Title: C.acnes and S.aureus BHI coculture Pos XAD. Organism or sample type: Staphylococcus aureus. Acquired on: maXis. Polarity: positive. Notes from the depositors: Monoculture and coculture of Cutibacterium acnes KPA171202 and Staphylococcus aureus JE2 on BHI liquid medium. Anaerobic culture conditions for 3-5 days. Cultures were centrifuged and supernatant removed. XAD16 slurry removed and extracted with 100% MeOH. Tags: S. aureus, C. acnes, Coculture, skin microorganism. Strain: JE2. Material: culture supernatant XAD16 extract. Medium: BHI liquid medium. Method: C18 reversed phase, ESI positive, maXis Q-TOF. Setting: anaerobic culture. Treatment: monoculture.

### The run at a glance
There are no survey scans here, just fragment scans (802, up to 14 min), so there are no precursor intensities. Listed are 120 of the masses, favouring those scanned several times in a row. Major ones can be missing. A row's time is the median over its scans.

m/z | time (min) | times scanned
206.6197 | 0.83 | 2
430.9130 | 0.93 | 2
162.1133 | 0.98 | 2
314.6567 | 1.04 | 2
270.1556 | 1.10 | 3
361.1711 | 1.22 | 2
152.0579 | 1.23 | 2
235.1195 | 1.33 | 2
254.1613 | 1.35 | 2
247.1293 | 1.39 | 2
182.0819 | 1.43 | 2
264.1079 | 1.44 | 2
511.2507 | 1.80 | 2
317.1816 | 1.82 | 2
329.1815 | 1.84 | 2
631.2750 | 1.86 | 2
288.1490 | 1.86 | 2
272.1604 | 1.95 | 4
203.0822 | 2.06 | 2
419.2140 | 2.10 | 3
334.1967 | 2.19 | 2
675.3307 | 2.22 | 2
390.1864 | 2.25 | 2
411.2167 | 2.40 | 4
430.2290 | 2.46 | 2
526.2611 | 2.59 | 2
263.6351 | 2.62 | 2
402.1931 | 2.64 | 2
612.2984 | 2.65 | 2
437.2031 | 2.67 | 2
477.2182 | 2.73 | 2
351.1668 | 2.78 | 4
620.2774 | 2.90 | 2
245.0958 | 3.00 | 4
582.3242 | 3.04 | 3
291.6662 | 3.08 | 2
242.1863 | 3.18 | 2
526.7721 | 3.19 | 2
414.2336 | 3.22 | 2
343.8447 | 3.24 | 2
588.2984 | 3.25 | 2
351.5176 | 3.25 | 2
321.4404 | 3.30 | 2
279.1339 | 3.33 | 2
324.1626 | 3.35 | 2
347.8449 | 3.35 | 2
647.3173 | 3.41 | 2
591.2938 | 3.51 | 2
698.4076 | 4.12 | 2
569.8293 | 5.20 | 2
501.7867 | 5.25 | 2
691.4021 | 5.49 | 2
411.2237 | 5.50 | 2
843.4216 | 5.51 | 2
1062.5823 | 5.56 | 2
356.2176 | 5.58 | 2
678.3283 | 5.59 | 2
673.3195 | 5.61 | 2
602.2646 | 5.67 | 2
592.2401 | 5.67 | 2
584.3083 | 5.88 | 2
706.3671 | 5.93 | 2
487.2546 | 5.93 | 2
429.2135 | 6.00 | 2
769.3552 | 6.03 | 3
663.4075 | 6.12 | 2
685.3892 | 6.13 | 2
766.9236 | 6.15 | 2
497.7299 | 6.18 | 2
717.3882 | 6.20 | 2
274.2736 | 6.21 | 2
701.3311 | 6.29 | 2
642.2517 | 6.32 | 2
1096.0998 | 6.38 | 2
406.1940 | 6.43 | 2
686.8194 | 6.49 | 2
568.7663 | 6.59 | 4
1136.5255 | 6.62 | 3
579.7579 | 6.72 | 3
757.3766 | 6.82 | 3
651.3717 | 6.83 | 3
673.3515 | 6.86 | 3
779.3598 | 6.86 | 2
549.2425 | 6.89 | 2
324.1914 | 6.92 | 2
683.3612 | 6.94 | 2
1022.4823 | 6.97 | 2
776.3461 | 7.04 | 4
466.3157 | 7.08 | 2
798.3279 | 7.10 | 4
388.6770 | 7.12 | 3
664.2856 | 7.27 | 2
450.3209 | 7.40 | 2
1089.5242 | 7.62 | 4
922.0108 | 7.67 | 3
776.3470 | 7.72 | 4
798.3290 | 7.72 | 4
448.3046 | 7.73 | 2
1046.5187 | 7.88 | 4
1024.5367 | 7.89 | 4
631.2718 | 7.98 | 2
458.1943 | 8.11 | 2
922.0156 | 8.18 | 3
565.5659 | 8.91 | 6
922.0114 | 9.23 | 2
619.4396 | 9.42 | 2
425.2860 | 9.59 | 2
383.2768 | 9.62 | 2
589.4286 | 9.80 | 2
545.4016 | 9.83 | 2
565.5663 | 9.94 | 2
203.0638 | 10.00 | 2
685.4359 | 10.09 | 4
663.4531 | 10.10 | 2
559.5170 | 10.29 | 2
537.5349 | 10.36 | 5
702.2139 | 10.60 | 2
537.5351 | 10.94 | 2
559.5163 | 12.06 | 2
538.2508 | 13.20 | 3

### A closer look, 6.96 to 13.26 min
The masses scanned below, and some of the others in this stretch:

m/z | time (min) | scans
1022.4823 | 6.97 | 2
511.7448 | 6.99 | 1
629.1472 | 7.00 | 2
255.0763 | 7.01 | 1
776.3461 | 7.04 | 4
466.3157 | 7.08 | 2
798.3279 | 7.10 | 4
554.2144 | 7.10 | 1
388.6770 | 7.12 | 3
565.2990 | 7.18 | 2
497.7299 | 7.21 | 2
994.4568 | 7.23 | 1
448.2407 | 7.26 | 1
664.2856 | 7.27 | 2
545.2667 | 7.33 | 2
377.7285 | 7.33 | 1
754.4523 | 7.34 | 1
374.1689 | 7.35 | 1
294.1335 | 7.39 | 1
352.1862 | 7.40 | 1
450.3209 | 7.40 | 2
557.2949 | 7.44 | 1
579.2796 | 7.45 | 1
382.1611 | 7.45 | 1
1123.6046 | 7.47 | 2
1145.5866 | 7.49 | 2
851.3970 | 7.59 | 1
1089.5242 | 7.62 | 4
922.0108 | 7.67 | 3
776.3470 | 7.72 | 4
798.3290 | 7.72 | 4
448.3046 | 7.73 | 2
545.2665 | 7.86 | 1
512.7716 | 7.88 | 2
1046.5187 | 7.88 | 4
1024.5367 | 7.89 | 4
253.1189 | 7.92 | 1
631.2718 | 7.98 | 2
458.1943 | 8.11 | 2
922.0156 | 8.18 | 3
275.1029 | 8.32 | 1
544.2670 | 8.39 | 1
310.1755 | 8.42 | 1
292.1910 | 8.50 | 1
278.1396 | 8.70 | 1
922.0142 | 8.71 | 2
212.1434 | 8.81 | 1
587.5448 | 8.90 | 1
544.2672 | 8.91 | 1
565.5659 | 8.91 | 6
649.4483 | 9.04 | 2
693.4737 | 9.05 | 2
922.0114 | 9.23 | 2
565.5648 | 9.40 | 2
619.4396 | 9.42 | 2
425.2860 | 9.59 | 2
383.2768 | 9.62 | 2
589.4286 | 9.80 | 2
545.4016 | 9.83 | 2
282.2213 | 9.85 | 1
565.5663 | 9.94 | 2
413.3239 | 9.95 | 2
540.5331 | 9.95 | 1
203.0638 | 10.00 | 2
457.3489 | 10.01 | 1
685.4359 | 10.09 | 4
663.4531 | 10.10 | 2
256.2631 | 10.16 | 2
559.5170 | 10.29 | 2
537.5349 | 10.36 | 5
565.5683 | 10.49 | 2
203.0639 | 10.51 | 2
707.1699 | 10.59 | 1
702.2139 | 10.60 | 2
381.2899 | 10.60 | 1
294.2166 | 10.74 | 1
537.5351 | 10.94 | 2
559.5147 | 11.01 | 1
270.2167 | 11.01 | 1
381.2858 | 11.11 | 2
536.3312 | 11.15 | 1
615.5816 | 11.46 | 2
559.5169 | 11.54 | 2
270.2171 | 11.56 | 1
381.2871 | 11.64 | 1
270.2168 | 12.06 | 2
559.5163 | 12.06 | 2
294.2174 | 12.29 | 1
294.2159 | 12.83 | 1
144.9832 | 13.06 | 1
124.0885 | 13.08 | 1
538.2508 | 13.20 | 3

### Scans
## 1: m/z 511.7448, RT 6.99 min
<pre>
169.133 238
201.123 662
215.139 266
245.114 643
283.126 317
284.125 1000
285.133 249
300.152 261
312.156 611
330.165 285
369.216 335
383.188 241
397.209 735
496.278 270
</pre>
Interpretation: Unknown.

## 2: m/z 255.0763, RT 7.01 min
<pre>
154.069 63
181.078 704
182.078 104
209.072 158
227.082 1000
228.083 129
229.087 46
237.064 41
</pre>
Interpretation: Precursor loses CO to 227.082, CH2O2 to 209.072, C2H2O3 to 181.078. Ion formula probably C14H11N2O3+. The call may need more than this one scan. (p = 0.73).
Chance of each structure for C14H10N2O3 [M+H]+: 9H-Pyrido(3,4-b)indole-3-carboxylic acid, 1-acetyl-, CC(=O)c1nc(C(=O)O)cc2c1[nH]c1ccccc12 (0.09) | O=C(O)c1cc2c([nH]c3ccccc32)c(C=CO)n1 (in silico) (0.03) | something else (0.88)

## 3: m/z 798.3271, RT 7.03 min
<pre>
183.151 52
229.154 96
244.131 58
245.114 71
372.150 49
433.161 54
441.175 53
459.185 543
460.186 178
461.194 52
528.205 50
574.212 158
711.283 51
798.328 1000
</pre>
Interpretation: Likely formula C35H49N7O13 ([M+Na]+, ion C35H49N7NaO13+). (p = 0.87) Class: Polypeptides. Another ion of the same compound would help confirm this.

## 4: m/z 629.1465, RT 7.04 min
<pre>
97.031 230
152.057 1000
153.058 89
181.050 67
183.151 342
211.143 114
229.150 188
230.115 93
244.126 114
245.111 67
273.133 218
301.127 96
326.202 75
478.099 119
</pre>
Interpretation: Ion formula probably C20H26N10O12P+. (p = 0.64)

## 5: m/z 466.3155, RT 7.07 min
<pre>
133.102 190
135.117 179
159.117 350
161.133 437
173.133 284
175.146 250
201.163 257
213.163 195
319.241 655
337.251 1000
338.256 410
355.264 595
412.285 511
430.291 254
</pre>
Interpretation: Precursor loses 3 H2O to 412.285. The ion is C26H44NO6+. A better scan would help confirm this.

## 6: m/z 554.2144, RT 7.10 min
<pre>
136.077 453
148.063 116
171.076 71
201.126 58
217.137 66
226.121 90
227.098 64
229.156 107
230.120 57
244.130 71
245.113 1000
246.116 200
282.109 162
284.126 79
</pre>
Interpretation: Ion formula probably C28H32N3O9+. A better scan would help confirm this.

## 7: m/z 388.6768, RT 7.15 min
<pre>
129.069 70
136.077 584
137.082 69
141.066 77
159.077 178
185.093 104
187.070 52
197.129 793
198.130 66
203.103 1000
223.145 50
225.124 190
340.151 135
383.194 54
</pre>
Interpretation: Fragments with one fitting formula: 159.077 C6H11N2O3+, 141.066 C6H9N2O2+, 136.077 C8H10NO+. Possible markers: 136.077 (tyrosine immonium).

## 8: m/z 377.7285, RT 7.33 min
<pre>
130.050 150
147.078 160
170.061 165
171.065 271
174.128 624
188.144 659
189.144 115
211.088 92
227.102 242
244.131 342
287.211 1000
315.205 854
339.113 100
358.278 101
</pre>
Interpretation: Fragments with one fitting formula: 174.128 C12H16N+, 130.050 C5H8NO3+.

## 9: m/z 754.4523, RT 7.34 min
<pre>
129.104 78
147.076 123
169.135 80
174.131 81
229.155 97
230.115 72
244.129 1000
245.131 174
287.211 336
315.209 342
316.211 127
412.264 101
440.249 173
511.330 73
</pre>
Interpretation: Fragments with one fitting formula: 169.135 C9H17N2O+, 147.076 C5H11N2O3+, 129.104 C6H13N2O+.

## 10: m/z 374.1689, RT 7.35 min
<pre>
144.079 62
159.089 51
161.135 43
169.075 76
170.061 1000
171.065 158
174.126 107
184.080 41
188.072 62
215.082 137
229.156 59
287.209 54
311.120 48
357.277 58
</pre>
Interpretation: Ion formula probably C17H25N3NaO5+. Another ion of the same compound would help confirm this. (p = 0.71)

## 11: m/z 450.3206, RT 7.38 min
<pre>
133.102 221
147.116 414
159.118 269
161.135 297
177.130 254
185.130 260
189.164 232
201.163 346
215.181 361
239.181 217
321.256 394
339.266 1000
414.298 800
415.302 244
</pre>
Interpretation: The ion is C26H44NO5+. A better scan would help confirm this.

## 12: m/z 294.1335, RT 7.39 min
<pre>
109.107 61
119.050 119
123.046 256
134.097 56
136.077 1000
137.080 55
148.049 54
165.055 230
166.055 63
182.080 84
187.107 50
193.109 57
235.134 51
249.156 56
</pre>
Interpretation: Likely formula C15H19NO5 ([M+H]+, ion C15H20NO5+). A better scan would help confirm this. (p = 0.92).
Chance of each structure for C15H19NO5 [M+H]+: CC(=O)CCCC(=O)NC(Cc1ccc(O)cc1)C(=O)O (in silico) (0.15) | something else (0.85)

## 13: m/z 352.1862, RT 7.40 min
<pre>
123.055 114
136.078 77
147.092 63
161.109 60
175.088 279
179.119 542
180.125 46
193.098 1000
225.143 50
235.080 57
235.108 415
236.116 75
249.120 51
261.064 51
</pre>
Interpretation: Peaks explained: 193.098 C10H13N2O2+, 179.119 C10H15N2O+. Ion formula probably C17H26N3O5+. (p = 0.79)

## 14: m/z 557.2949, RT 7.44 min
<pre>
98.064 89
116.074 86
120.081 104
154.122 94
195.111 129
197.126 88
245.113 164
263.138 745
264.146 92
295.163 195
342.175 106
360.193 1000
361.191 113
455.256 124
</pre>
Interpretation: Likely formula C29H40N4O7 ([M+H]+, ion C29H41N4O7+). A better scan would help confirm this. (p = 0.88)

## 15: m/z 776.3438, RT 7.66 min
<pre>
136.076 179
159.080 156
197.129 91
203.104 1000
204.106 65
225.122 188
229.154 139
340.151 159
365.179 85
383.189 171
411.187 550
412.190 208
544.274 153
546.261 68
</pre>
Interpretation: Likely formula C35H49N7O13 ([M+H]+, ion C35H50N7O13+). (p = 0.88) Class: Polypeptides. A better scan would help confirm this.

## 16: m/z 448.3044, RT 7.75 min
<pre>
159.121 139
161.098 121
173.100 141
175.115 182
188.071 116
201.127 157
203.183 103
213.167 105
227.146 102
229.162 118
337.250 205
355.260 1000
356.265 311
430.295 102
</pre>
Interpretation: Precursor loses H2O to 430.295. The ion is C26H42NO5+. A better scan would help confirm this. Much of the strong signal is not assigned to this ion.

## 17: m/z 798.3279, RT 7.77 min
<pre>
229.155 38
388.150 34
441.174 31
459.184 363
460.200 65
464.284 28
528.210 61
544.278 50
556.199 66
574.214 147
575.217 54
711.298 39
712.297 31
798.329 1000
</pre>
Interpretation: Comes out with scan 15, and together they fit one molecule, C35H49N7O13, as [M+H]+ there and [M+Na]+ here. So this ion is probably C35H49N7NaO13+.

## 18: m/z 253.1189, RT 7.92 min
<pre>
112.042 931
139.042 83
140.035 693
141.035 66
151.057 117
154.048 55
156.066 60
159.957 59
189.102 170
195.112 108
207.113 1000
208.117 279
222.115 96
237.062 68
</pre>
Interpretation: Fragments with one fitting formula: 156.066 C7H10NO3+, 140.035 C6H6NO3+.

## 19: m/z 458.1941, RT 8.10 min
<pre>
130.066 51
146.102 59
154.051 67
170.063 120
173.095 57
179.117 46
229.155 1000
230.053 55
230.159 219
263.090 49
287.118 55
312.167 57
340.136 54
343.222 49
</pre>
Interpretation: Fragments with one fitting formula: 154.051 C7H8NO3+, 130.066 C9H8N+.

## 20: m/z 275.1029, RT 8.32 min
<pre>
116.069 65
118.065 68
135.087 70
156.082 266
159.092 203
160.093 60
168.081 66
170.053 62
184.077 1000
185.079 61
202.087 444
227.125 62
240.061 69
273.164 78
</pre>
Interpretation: Fragments with one fitting formula: 159.092 C10H11N2+, 156.082 C11H10N+. Possible markers: 159.092 (tryptophan immonium). Tentative formulas, best first: C14H15N2O4+ 0.27.

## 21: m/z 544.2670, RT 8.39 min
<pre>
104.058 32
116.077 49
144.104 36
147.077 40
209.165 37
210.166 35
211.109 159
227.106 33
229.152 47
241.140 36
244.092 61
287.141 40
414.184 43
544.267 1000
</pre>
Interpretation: Fragments with one fitting formula: 147.077 C5H11N2O3+.

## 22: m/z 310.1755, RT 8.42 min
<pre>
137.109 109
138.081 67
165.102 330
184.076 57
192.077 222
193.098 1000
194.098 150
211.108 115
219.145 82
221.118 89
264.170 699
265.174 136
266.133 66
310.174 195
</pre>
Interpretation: Ion formula probably C15H24N3O4+. The call may need more than this one scan. (p = 0.82)

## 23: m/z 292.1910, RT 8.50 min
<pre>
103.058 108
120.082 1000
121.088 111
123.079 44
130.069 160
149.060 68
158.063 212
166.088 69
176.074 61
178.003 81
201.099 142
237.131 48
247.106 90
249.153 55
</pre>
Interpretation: Likely formula C17H25NO3 ([M+H]+, ion C17H26NO3+). (p = 0.92). Class: Carboxylic acids and derivatives. A better scan would help confirm this.
Chance of each structure for C17H25NO3 [M+H]+: Phe-C8:0, CCCCCCCC(=O)NC(Cc1ccccc1)C(=O)O (0.10) | something else (0.90)

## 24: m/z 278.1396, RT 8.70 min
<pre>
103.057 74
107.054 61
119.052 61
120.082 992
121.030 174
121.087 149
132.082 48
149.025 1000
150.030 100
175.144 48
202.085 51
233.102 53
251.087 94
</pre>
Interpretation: Likely formula C15H19NO4 ([M+H]+, ion C15H20NO4+). A better scan would help confirm this. (p = 0.76)

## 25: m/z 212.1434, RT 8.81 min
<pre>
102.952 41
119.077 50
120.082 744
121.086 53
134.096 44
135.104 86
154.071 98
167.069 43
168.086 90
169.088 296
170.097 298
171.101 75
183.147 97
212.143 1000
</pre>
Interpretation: Precursor loses C3H6 to 170.097. The ion is C15H18N+. A better scan would help confirm this.

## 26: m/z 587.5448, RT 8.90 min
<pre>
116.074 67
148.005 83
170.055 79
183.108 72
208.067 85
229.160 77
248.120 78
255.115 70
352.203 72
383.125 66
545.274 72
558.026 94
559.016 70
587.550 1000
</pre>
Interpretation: Ion formula probably C36H72N2NaO2+. Another ion of the same compound would help confirm this.

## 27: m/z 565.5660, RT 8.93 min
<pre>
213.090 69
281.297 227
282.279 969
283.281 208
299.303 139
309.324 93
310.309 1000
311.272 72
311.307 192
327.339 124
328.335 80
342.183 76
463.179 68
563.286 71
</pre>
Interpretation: Fragment formulas: 327.339 C20H43N2O+, 311.307 C19H39N2O+, 311.272 C18H35N2O2+, 281.297 C18H37N2+. Likely formula C36H72N2O2 ([M+H]+, ion C36H73N2O2+).

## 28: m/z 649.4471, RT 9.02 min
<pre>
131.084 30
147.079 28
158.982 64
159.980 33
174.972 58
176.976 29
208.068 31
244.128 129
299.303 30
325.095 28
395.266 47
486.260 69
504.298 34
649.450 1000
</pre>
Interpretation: Ion formula probably C32H66NaO11+. Another ion of the same compound would help confirm this.

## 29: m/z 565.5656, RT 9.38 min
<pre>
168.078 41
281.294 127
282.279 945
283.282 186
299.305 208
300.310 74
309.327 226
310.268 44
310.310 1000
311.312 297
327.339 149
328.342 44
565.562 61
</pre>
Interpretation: The ion is C36H73N2O2+. A better scan would help confirm this.

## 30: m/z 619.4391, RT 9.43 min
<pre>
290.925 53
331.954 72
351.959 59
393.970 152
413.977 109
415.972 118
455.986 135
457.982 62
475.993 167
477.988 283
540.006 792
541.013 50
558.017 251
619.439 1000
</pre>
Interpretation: Ion formula probably C31H64NaO10+. Another ion of the same compound would help confirm this. Much of the strong signal is not assigned to this ion.

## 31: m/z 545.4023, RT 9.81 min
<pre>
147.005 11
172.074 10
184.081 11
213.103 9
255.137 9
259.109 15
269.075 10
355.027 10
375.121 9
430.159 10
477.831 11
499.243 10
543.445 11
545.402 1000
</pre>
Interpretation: Ion formula probably C28H58NaO8+. Another ion of the same compound would help confirm this.

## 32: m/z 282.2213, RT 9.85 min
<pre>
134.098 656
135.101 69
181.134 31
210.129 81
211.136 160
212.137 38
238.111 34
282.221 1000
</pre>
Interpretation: The ion is C20H28N+. A better scan would help confirm this.

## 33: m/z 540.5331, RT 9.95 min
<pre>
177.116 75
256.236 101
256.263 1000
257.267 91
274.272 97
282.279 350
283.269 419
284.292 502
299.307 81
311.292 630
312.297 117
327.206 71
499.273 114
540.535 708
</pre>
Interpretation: Ion formula probably C34H70NO3+. A better scan would help confirm this.

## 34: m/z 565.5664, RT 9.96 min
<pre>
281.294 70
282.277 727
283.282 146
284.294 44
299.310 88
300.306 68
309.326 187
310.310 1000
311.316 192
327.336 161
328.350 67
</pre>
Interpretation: The ion is C36H73N2O2+. A better scan would help confirm this.

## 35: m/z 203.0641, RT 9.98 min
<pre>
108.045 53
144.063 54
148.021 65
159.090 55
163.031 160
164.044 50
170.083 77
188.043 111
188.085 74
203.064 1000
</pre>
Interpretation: Ion formula probably C11H11N2S+. A better scan would help confirm this.

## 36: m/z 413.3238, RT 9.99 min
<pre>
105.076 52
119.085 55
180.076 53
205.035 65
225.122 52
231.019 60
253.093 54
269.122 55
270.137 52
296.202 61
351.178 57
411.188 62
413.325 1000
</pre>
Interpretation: Ion formula probably C22H46NaO5+. Another ion of the same compound would help confirm this.

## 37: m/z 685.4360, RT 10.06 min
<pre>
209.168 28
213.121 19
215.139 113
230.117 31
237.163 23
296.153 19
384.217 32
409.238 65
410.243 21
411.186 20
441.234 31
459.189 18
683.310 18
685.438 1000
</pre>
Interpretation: Ion formula probably C42H63NaO4P+. Another ion of the same compound would help confirm this.

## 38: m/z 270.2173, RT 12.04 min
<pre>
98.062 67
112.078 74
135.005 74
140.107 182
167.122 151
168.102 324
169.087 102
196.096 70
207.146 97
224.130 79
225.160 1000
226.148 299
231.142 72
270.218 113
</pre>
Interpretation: Precursor loses C2H7N to 225.160. The ion is C14H28N3O2+. A better scan would help confirm this. (p = 0.91)

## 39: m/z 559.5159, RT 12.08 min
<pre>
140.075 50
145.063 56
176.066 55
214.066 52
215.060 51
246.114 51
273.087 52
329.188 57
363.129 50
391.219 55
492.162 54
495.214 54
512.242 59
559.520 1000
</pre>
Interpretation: The ion is C34H68N2NaO2+. Another ion of the same compound would help confirm this.

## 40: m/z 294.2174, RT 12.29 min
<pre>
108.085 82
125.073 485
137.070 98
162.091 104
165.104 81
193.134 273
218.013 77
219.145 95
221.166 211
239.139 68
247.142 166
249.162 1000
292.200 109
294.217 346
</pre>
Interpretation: Precursor loses C2H7N to 249.162.

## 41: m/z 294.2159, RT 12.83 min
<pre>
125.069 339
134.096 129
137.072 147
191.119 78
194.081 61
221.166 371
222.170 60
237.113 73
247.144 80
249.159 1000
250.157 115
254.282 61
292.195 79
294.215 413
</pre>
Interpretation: Precursor loses C2H7N to 249.159.

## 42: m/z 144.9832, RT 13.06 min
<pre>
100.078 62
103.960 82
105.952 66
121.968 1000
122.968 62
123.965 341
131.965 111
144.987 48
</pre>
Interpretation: Reads as inorganic or metal-containing ion. (p = 0.80)

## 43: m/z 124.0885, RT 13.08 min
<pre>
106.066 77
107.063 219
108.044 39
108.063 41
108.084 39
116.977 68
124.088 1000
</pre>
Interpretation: Precursor loses NH3 to 107.063.

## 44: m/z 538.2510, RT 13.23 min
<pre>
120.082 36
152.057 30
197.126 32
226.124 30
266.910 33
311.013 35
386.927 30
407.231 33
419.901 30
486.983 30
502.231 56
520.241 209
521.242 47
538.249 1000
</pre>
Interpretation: Fragments with one fitting formula: 120.082 C8H10N+. Possible markers: 120.082 (phenylalanine immonium). Tentative formulas, best first: C23H40NO13+ 0.62. The first would be C23H39NO13 as [M+H]+.

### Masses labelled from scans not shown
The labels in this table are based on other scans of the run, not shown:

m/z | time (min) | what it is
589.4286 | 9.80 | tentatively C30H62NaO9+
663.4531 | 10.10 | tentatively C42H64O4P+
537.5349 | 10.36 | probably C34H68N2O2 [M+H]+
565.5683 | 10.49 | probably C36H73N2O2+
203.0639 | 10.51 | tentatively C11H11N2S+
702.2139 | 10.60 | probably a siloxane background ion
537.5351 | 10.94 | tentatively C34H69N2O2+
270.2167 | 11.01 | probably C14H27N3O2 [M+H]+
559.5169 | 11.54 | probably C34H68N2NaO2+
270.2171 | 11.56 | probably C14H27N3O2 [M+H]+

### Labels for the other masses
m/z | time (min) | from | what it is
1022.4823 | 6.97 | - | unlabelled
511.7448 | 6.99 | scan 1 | unlabelled
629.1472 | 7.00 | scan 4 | tentatively C20H26N10O12P+
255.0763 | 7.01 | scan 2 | tentatively C14H11N2O3+
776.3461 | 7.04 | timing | probably [M+H]+ of the molecule that gives 798.3279 (C35H49N7O13)
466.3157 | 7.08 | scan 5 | probably C26H44NO6+
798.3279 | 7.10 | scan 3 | probably C35H49N7O13 [M+Na]+
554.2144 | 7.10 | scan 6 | tentatively C28H32N3O9+
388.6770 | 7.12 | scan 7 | unlabelled
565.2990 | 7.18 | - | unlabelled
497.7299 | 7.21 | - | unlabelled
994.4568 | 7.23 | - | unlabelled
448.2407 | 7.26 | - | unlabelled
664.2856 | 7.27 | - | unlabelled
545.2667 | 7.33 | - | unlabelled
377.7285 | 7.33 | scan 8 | unlabelled
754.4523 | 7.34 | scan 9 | unlabelled
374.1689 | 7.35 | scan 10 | tentatively C17H25N3NaO5+
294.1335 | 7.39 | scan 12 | probably C15H19NO5 [M+H]+
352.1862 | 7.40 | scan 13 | tentatively C17H26N3O5+
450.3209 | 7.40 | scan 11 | probably C26H44NO5+
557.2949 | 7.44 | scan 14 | probably C29H40N4O7 [M+H]+
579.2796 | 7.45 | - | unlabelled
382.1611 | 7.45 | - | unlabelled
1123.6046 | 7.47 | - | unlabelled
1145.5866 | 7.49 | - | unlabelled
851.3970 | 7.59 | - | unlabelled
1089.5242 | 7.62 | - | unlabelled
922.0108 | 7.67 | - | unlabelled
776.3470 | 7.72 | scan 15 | probably C35H49N7O13 [M+H]+
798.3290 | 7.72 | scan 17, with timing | probably [M+Na]+ of the molecule that gives 776.3470 (C35H49N7O13)
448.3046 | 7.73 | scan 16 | probably C26H42NO5+ (the spectrum may be mixed)
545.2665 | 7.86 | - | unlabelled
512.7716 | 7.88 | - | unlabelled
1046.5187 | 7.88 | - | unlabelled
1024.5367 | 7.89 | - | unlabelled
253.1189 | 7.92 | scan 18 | unlabelled
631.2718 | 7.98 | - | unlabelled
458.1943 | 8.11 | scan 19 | unlabelled
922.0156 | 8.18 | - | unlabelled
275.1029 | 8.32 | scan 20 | unlabelled
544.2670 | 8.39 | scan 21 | unlabelled
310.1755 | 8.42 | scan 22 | tentatively C15H24N3O4+
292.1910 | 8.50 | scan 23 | probably C17H25NO3 [M+H]+
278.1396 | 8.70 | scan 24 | probably C15H19NO4 [M+H]+
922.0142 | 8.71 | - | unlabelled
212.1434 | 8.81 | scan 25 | probably C15H18N+
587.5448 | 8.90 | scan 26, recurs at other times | tentatively C36H72N2NaO2+ (perhaps background, or a peak's tail)
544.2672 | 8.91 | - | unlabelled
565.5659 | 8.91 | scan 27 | probably C36H72N2O2 [M+H]+
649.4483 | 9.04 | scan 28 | tentatively C32H66NaO11+
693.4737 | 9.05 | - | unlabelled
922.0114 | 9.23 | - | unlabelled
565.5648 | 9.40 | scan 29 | probably C36H73N2O2+
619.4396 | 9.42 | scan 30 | tentatively C31H64NaO10+ (the spectrum may be mixed)
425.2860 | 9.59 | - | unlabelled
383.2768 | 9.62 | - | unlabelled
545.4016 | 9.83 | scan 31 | tentatively C28H58NaO8+
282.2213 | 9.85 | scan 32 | probably C20H28N+
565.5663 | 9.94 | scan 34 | probably C36H73N2O2+
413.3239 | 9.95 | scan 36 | tentatively C22H46NaO5+
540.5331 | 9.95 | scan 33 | tentatively C34H70NO3+
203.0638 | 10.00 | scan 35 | tentatively C11H11N2S+
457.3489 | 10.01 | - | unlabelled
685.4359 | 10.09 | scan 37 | tentatively C42H63NaO4P+
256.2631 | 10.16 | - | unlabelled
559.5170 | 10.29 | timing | probably [M+Na]+ of the molecule that gives 537.5349 (C34H68N2O2)
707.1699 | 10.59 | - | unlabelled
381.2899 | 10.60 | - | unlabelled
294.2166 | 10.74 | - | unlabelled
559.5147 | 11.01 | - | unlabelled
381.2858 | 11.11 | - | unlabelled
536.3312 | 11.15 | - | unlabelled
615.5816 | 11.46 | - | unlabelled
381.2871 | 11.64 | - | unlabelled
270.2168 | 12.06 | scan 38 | probably C14H28N3O2+
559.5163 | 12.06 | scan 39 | probably C34H68N2NaO2+
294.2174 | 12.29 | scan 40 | unlabelled
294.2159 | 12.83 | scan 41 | unlabelled
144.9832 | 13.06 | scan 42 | probably an inorganic or metal-containing ion
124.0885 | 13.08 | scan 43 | unlabelled
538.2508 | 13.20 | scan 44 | unlabelled

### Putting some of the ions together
- At 7.10 min, 2 masses probably come from one molecule, C35H49N7O13: 798.3279 [M+Na]+ and 776.3461 [M+H]+.
- At 7.72 min, 2 masses probably come from one molecule, C35H49N7O13: 776.3470 [M+H]+ and 798.3290 [M+Na]+.
- At 10.36 min, 2 masses probably come from one molecule, C34H68N2O2: 537.5349 [M+H]+ and 559.5170 [M+Na]+.